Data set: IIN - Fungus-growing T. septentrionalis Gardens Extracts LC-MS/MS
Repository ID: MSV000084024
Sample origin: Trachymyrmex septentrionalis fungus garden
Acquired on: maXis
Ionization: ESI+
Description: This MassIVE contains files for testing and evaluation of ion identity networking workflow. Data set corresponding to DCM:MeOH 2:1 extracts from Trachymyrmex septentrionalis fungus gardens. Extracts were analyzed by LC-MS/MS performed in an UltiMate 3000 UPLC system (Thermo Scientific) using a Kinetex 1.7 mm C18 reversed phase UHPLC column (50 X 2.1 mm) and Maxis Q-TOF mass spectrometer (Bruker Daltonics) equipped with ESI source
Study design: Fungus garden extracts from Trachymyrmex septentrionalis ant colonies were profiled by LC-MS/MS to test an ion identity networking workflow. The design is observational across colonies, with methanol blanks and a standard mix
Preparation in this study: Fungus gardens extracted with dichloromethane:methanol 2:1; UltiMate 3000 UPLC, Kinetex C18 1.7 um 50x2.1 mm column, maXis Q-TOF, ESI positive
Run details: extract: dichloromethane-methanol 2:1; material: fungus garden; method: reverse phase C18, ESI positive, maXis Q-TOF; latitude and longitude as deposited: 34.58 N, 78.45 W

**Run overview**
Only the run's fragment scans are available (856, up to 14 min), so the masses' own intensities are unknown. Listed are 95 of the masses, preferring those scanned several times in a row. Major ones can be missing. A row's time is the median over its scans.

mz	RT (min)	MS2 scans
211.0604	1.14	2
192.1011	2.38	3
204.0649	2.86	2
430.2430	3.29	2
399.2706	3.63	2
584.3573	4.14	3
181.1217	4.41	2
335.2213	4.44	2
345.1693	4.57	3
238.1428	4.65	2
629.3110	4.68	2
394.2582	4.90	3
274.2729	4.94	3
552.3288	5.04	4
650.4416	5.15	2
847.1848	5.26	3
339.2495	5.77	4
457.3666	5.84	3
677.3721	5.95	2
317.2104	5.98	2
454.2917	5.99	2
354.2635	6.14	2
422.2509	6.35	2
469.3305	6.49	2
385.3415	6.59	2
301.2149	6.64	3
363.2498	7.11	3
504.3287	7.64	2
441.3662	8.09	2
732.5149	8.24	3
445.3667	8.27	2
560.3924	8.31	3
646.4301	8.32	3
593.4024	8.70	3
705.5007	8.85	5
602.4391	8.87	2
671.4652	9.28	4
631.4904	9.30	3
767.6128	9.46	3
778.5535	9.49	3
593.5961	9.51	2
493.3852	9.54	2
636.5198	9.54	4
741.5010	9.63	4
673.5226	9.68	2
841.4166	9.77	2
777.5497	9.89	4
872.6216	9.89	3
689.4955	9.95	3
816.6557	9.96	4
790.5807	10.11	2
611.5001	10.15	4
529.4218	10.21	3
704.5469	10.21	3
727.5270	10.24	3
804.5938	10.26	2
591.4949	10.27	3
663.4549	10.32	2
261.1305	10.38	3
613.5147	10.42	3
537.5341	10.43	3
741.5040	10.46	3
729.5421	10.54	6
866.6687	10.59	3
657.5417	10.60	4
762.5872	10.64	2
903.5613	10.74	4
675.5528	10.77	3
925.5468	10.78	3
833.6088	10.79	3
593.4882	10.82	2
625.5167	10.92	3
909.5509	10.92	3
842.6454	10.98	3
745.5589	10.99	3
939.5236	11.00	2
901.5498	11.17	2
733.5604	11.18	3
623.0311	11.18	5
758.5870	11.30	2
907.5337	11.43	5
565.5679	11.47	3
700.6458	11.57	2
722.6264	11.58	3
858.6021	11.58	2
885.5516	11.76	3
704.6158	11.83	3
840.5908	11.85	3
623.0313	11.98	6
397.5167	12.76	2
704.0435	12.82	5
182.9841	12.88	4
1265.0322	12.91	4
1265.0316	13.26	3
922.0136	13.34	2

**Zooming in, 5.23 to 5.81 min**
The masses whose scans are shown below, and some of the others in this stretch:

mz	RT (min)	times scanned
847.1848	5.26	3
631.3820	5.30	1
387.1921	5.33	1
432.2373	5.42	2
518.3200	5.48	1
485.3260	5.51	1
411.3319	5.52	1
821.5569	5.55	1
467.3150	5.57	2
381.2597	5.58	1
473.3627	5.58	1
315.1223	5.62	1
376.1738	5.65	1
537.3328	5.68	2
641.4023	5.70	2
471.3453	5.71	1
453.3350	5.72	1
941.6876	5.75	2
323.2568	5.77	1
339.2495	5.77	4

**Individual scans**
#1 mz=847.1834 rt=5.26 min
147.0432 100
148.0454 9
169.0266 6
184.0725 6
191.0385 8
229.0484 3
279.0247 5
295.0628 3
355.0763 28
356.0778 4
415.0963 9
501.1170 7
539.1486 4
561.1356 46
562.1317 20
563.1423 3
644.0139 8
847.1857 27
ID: [M+Na]+ of C43H36O17; a weak lead is CC(=O)OC1C(COC(=O)C=Cc2ccc(O)cc2)OC(Oc2c(-c3ccc(O)cc3)oc3cc(O)cc(O)c3c2=O)C(OC(=O)C=Cc2ccc(O)cc2)C1OC(C)=O or something close to it. Confidence 0.52. Likely class: Flavonoids.
Ranked candidates for C43H36O17 [M+Na]+:
- 31% CC(=O)OC1C(COC(=O)C=Cc2ccc(O)cc2)OC(Oc2c(-c3ccc(O)cc3)oc3cc(O)cc(O)c3c2=O)C(OC(=O)C=Cc2ccc(O)cc2)C1OC(C)=O
- 25% CC(=O)OC1C(Oc2c(-c3ccc(O)cc3)oc3cc(O)cc(O)c3c2=O)OC(COC(=O)C=Cc2ccc(O)cc2)C(OC(=O)C=Cc2ccc(O)cc2)C1OC(C)=O
- 10% CC(=O)OCC1OC(Oc2c(-c3ccc(O)cc3)oc3cc(O)cc(O)c3c2=O)C(OC(=O)C=Cc2ccc(O)cc2)C(OC(C)=O)C1OC(=O)C=Cc1ccc(O)cc1
- 34% none of these
Peak assignments:
- 147.0432 = C9H7O2+
- 169.0266 = C9H6NaO2+
- 279.0247 = C14H8NaO5+
- 847.1857 = C43H36NaO17+ precursor

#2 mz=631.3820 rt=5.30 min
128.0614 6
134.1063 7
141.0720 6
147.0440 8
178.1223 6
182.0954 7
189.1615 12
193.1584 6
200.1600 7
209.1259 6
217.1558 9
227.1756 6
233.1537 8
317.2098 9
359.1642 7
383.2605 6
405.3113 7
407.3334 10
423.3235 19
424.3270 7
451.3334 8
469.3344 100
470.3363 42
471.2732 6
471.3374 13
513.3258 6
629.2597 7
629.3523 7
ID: Ion formula probably C36H55O9+. A better scan would help confirm this.

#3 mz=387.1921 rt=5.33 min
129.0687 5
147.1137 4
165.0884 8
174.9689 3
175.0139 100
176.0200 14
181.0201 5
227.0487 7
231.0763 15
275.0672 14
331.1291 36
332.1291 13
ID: Ion formula probably C19H32O6P+. Confidence 0.66.
Ranked candidates for C19H31O6P [M+H]+:
- 18% CC(C)(C)c1ccc(OP2(=O)OCC(CO)(CO)CO2)c(C(C)(C)C)c1 (in silico)
- 82% none of these
Peak assignments:
- 129.0687 = C10H9+
- 175.0139 = C6H8O4P+
- 231.0763 = C10H16O4P+
- 275.0672 = C11H16O6P+
- 331.1291 = C15H24O6P+ loss of C4H8

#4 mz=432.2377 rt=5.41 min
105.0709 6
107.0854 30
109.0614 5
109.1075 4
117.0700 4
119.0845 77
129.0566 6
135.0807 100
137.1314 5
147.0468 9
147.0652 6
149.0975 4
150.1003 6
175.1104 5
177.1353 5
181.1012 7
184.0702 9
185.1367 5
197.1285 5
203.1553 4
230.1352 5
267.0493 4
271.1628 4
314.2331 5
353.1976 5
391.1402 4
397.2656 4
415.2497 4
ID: Likely formula C24H30O6 ([M+NH4]+, ion C24H34NO6+). Confidence 0.84.
Ranked candidates for C24H30O6 [M+NH4]+:
- 6% Eplerenone, COC(=O)C1C=C2CC(=O)CCC2(C)C23OC2CC2(C)C(CCC24CCC(=O)O4)C13
- 4% Dimethyldibenzylidene sorbitol, Cc1ccc(C2OC3COC(c4ccc(C)c(C)c4)OC3C(C(O)CO)O2)cc1C
- 90% none of these
Peak assignments:
- 105.0709 = C8H9+
- 107.0854 = C8H11+
- 117.0700 = C9H9+
- 119.0845 = C9H11+
- 135.0807 = C9H11O+
- 137.1314 = C10H17+
- 147.0652 = C6H11O4+
- 175.1104 = C12H15O+
- 181.1012 = C14H13+
- 353.1976 = C19H29O6+ loss of C5H5N

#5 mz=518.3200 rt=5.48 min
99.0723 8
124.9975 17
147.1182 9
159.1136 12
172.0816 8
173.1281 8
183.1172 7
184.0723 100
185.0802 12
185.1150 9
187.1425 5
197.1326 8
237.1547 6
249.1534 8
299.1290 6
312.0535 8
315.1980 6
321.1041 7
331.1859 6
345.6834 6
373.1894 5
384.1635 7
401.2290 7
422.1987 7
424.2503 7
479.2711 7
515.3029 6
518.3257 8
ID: Ion formula probably C26H49NO7P+. A better scan would help confirm this. Confidence 0.71.
Peak assignments:
- 183.1172 = C14H15+
- 184.0723 = C5H15NO4P+
- 185.0802 = C9H13O4+
- 197.1326 = C15H17+
- 331.1859 = C13H32O7P+
- 518.3257 = C26H49NO7P+ precursor

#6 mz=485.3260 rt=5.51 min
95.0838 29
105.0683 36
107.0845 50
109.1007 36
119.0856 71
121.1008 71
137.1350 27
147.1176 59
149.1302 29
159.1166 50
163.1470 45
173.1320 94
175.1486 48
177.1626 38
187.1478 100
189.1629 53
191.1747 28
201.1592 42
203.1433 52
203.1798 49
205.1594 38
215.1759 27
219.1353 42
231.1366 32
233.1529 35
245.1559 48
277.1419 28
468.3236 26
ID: Ion formula C30H45O5+; adduct and structure open. Confidence 1.00. Likely class: Prenol lipids.
Peak assignments:
- 107.0845 = C8H11+
- 109.1007 = C8H13+
- 119.0856 = C9H11+
- 121.1008 = C9H13+
- 147.1176 = C11H15+
- 159.1166 = C12H15+
- 163.1470 = C12H19+
- 173.1320 = C13H17+
- 175.1486 = C13H19+
- 177.1626 = C13H21+
- 187.1478 = C14H19+
- 189.1629 = C14H21+
- 203.1433 = C14H19O+
- 203.1798 = C15H23+
- 205.1594 = C14H21O+
- 231.1366 = C15H19O2+
- 233.1529 = C15H21O2+
- 277.1419 = C16H21O4+

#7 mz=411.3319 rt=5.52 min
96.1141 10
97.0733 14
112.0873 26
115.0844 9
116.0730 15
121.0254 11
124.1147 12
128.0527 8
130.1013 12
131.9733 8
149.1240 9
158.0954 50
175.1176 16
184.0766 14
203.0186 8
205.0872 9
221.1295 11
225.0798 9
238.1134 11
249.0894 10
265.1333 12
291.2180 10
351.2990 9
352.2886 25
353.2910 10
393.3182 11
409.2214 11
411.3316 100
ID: Ion formula probably C22H43N4O3+.

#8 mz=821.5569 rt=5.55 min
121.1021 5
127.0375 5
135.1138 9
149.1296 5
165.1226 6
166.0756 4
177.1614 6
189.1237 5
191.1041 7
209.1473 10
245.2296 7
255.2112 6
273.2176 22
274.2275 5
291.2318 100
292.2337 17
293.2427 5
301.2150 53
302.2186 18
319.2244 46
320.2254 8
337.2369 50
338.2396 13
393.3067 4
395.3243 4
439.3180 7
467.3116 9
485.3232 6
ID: Fragments with one fitting formula: 165.1226 C6H17N2O3+, 121.1021 C9H13+.

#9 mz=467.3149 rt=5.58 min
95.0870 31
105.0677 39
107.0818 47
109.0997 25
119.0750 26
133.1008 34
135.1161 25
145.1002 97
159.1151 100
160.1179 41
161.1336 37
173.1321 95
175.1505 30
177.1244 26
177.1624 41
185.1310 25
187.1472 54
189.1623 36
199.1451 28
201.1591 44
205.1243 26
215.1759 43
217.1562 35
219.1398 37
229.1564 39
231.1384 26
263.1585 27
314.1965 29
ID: Ion formula C30H43O4+; adduct and structure open. This ion alone may not settle the call.

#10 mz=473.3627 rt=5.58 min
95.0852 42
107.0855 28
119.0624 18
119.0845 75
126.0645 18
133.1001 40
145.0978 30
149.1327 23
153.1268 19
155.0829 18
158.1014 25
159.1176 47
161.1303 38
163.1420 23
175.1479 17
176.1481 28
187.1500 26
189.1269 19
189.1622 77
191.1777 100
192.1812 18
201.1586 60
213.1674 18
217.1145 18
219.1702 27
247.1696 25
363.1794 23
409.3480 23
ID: Ion formula C30H49O4+; adduct and structure open.

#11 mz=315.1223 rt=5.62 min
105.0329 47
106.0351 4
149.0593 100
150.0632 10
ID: Likely Diethylene glycol dibenzoate, O=C(OCCOCCOC(=O)c1ccccc1)c1ccccc1 (C18H18O5, [M+H]+). A better scan would help confirm this. Confidence 0.83.
Ranked candidates for C18H18O5 [M+H]+:
- 83% Diethylene glycol dibenzoate, O=C(OCCOCCOC(=O)c1ccccc1)c1ccccc1
- 17% none of these
Peak assignments:
- 105.0329 = C7H5O+ benzoyl
- 149.0593 = C9H9O2+ (piece *CCOC(=O)c1ccccc1)

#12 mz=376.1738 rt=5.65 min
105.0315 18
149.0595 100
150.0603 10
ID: Likely Triethylene glycol dibenzoate, O=C(OCCOCCOCCOC(=O)c1ccccc1)c1ccccc1 (C20H22O6, [M+NH4]+). Confidence 0.90. Likely class: Benzene and substituted derivatives. A better scan would help confirm this.
Ranked candidates for C20H22O6 [M+NH4]+:
- 90% Triethylene glycol dibenzoate, O=C(OCCOCCOCCOC(=O)c1ccccc1)c1ccccc1
- 10% none of these
Peak assignments:
- 149.0595 = C9H9O2+ (piece *CCOC(=O)c1ccccc1)

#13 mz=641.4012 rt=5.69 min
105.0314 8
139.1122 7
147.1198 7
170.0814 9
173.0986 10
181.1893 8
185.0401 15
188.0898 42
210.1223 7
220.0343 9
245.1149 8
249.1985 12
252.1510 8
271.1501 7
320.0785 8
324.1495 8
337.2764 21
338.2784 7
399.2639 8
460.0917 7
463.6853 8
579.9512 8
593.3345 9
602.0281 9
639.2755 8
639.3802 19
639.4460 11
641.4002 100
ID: Ion formula probably C36H58NaO8+. A better scan would help confirm this.

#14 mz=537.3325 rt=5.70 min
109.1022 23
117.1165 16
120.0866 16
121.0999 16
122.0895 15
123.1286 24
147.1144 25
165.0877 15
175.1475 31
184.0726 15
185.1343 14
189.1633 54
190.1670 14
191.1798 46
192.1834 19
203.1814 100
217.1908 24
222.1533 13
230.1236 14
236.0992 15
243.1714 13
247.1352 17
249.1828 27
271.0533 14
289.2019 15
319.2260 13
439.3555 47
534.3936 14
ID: Precursor loses H3PO4 to 439.3555. Fragments with one fitting formula: 109.1022 C8H13+.

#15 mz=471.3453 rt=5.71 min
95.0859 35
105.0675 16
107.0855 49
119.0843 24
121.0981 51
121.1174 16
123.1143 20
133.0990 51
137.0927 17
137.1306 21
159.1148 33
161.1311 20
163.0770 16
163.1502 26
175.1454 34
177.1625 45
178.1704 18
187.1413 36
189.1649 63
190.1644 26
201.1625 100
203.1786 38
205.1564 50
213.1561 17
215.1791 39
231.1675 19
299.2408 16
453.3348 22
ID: Ion formula C30H47O4+; adduct and structure open. Much of the strong signal is not assigned to this ion.

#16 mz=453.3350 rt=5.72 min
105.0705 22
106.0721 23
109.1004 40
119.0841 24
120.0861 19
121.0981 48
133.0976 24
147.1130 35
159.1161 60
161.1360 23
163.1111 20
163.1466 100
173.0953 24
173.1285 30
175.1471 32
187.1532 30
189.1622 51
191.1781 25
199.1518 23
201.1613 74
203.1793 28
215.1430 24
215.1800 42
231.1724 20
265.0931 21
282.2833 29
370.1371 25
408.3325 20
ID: Ion formula C30H45O3+; adduct and structure open.

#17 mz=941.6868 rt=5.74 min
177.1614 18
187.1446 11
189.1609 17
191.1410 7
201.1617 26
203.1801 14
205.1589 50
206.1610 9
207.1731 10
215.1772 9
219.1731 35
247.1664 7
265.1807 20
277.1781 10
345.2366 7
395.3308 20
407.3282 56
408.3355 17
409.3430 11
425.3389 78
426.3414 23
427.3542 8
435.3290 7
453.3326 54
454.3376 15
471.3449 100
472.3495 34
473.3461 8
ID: Ion formula C60H93O8+; adduct and structure open. Confidence 0.93. Likely class: Prenol lipids.
Peak assignments:
- 203.1801 = C15H23+
- 205.1589 = C14H21O+
- 207.1731 = C14H23O+
- 219.1731 = C15H23O+
- 265.1807 = C16H25O3+
- 277.1781 = C17H25O3+
- 395.3308 = C28H43O+
- 407.3282 = C29H43O+
- 409.3430 = C29H45O+
- 425.3389 = C29H45O2+
- 427.3542 = C29H47O2+
- 453.3326 = C30H45O3+
- 471.3449 = C30H47O4+
- 473.3461 = C26H49O7+

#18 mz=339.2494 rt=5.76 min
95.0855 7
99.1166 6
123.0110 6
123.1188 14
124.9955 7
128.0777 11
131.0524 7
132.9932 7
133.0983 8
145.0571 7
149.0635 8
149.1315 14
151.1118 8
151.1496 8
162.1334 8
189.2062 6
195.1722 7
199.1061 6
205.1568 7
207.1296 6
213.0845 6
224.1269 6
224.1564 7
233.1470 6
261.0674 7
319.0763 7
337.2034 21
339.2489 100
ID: Fragments with one fitting formula: 99.1166 C7H15+, 95.0855 C7H11+.

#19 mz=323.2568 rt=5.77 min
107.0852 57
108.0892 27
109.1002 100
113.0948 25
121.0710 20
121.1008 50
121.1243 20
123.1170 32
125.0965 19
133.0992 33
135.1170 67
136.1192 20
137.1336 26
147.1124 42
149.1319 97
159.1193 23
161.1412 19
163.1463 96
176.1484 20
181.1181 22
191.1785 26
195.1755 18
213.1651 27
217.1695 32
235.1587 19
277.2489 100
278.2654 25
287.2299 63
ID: Likely formula C20H34O3 ([M+H]+, ion C20H35O3+). Much of the strong signal is not assigned to this ion.

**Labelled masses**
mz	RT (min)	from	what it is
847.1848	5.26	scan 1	tentatively CC(=O)OC1C(COC(=O)C=Cc2ccc(O)cc2)OC(Oc2c(-c3ccc(O)cc3)oc3cc(O)cc(O)c3c2=O)C(OC(=O)C=Cc2ccc(O)cc2)C1OC(C)=O or an isomer, C43H36O17 [M+Na]+
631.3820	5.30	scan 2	tentatively C36H55O9+
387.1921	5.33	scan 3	tentatively C19H32O6P+
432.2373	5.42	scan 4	probably C24H30O6 [M+NH4]+
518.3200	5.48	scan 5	tentatively C26H49NO7P+
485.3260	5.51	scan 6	C30H45O5+
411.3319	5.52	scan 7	tentatively C22H43N4O3+
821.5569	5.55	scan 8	unknown
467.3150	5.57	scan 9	probably C30H43O4+
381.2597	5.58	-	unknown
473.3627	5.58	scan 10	probably C30H49O4+
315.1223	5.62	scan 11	likely Diethylene glycol dibenzoate, C18H18O5 [M+H]+, usually a lab contaminant
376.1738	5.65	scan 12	likely Triethylene glycol dibenzoate, C20H22O6 [M+NH4]+, usually a lab contaminant
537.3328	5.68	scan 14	unknown
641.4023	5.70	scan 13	tentatively C36H58NaO8+
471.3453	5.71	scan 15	probably C30H47O4+ (the spectrum may be mixed)
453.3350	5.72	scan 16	probably C30H45O3+
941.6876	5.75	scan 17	C60H93O8+
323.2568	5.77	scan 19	probably C20H34O3 [M+H]+ (the spectrum may be mixed)
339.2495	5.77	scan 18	unknown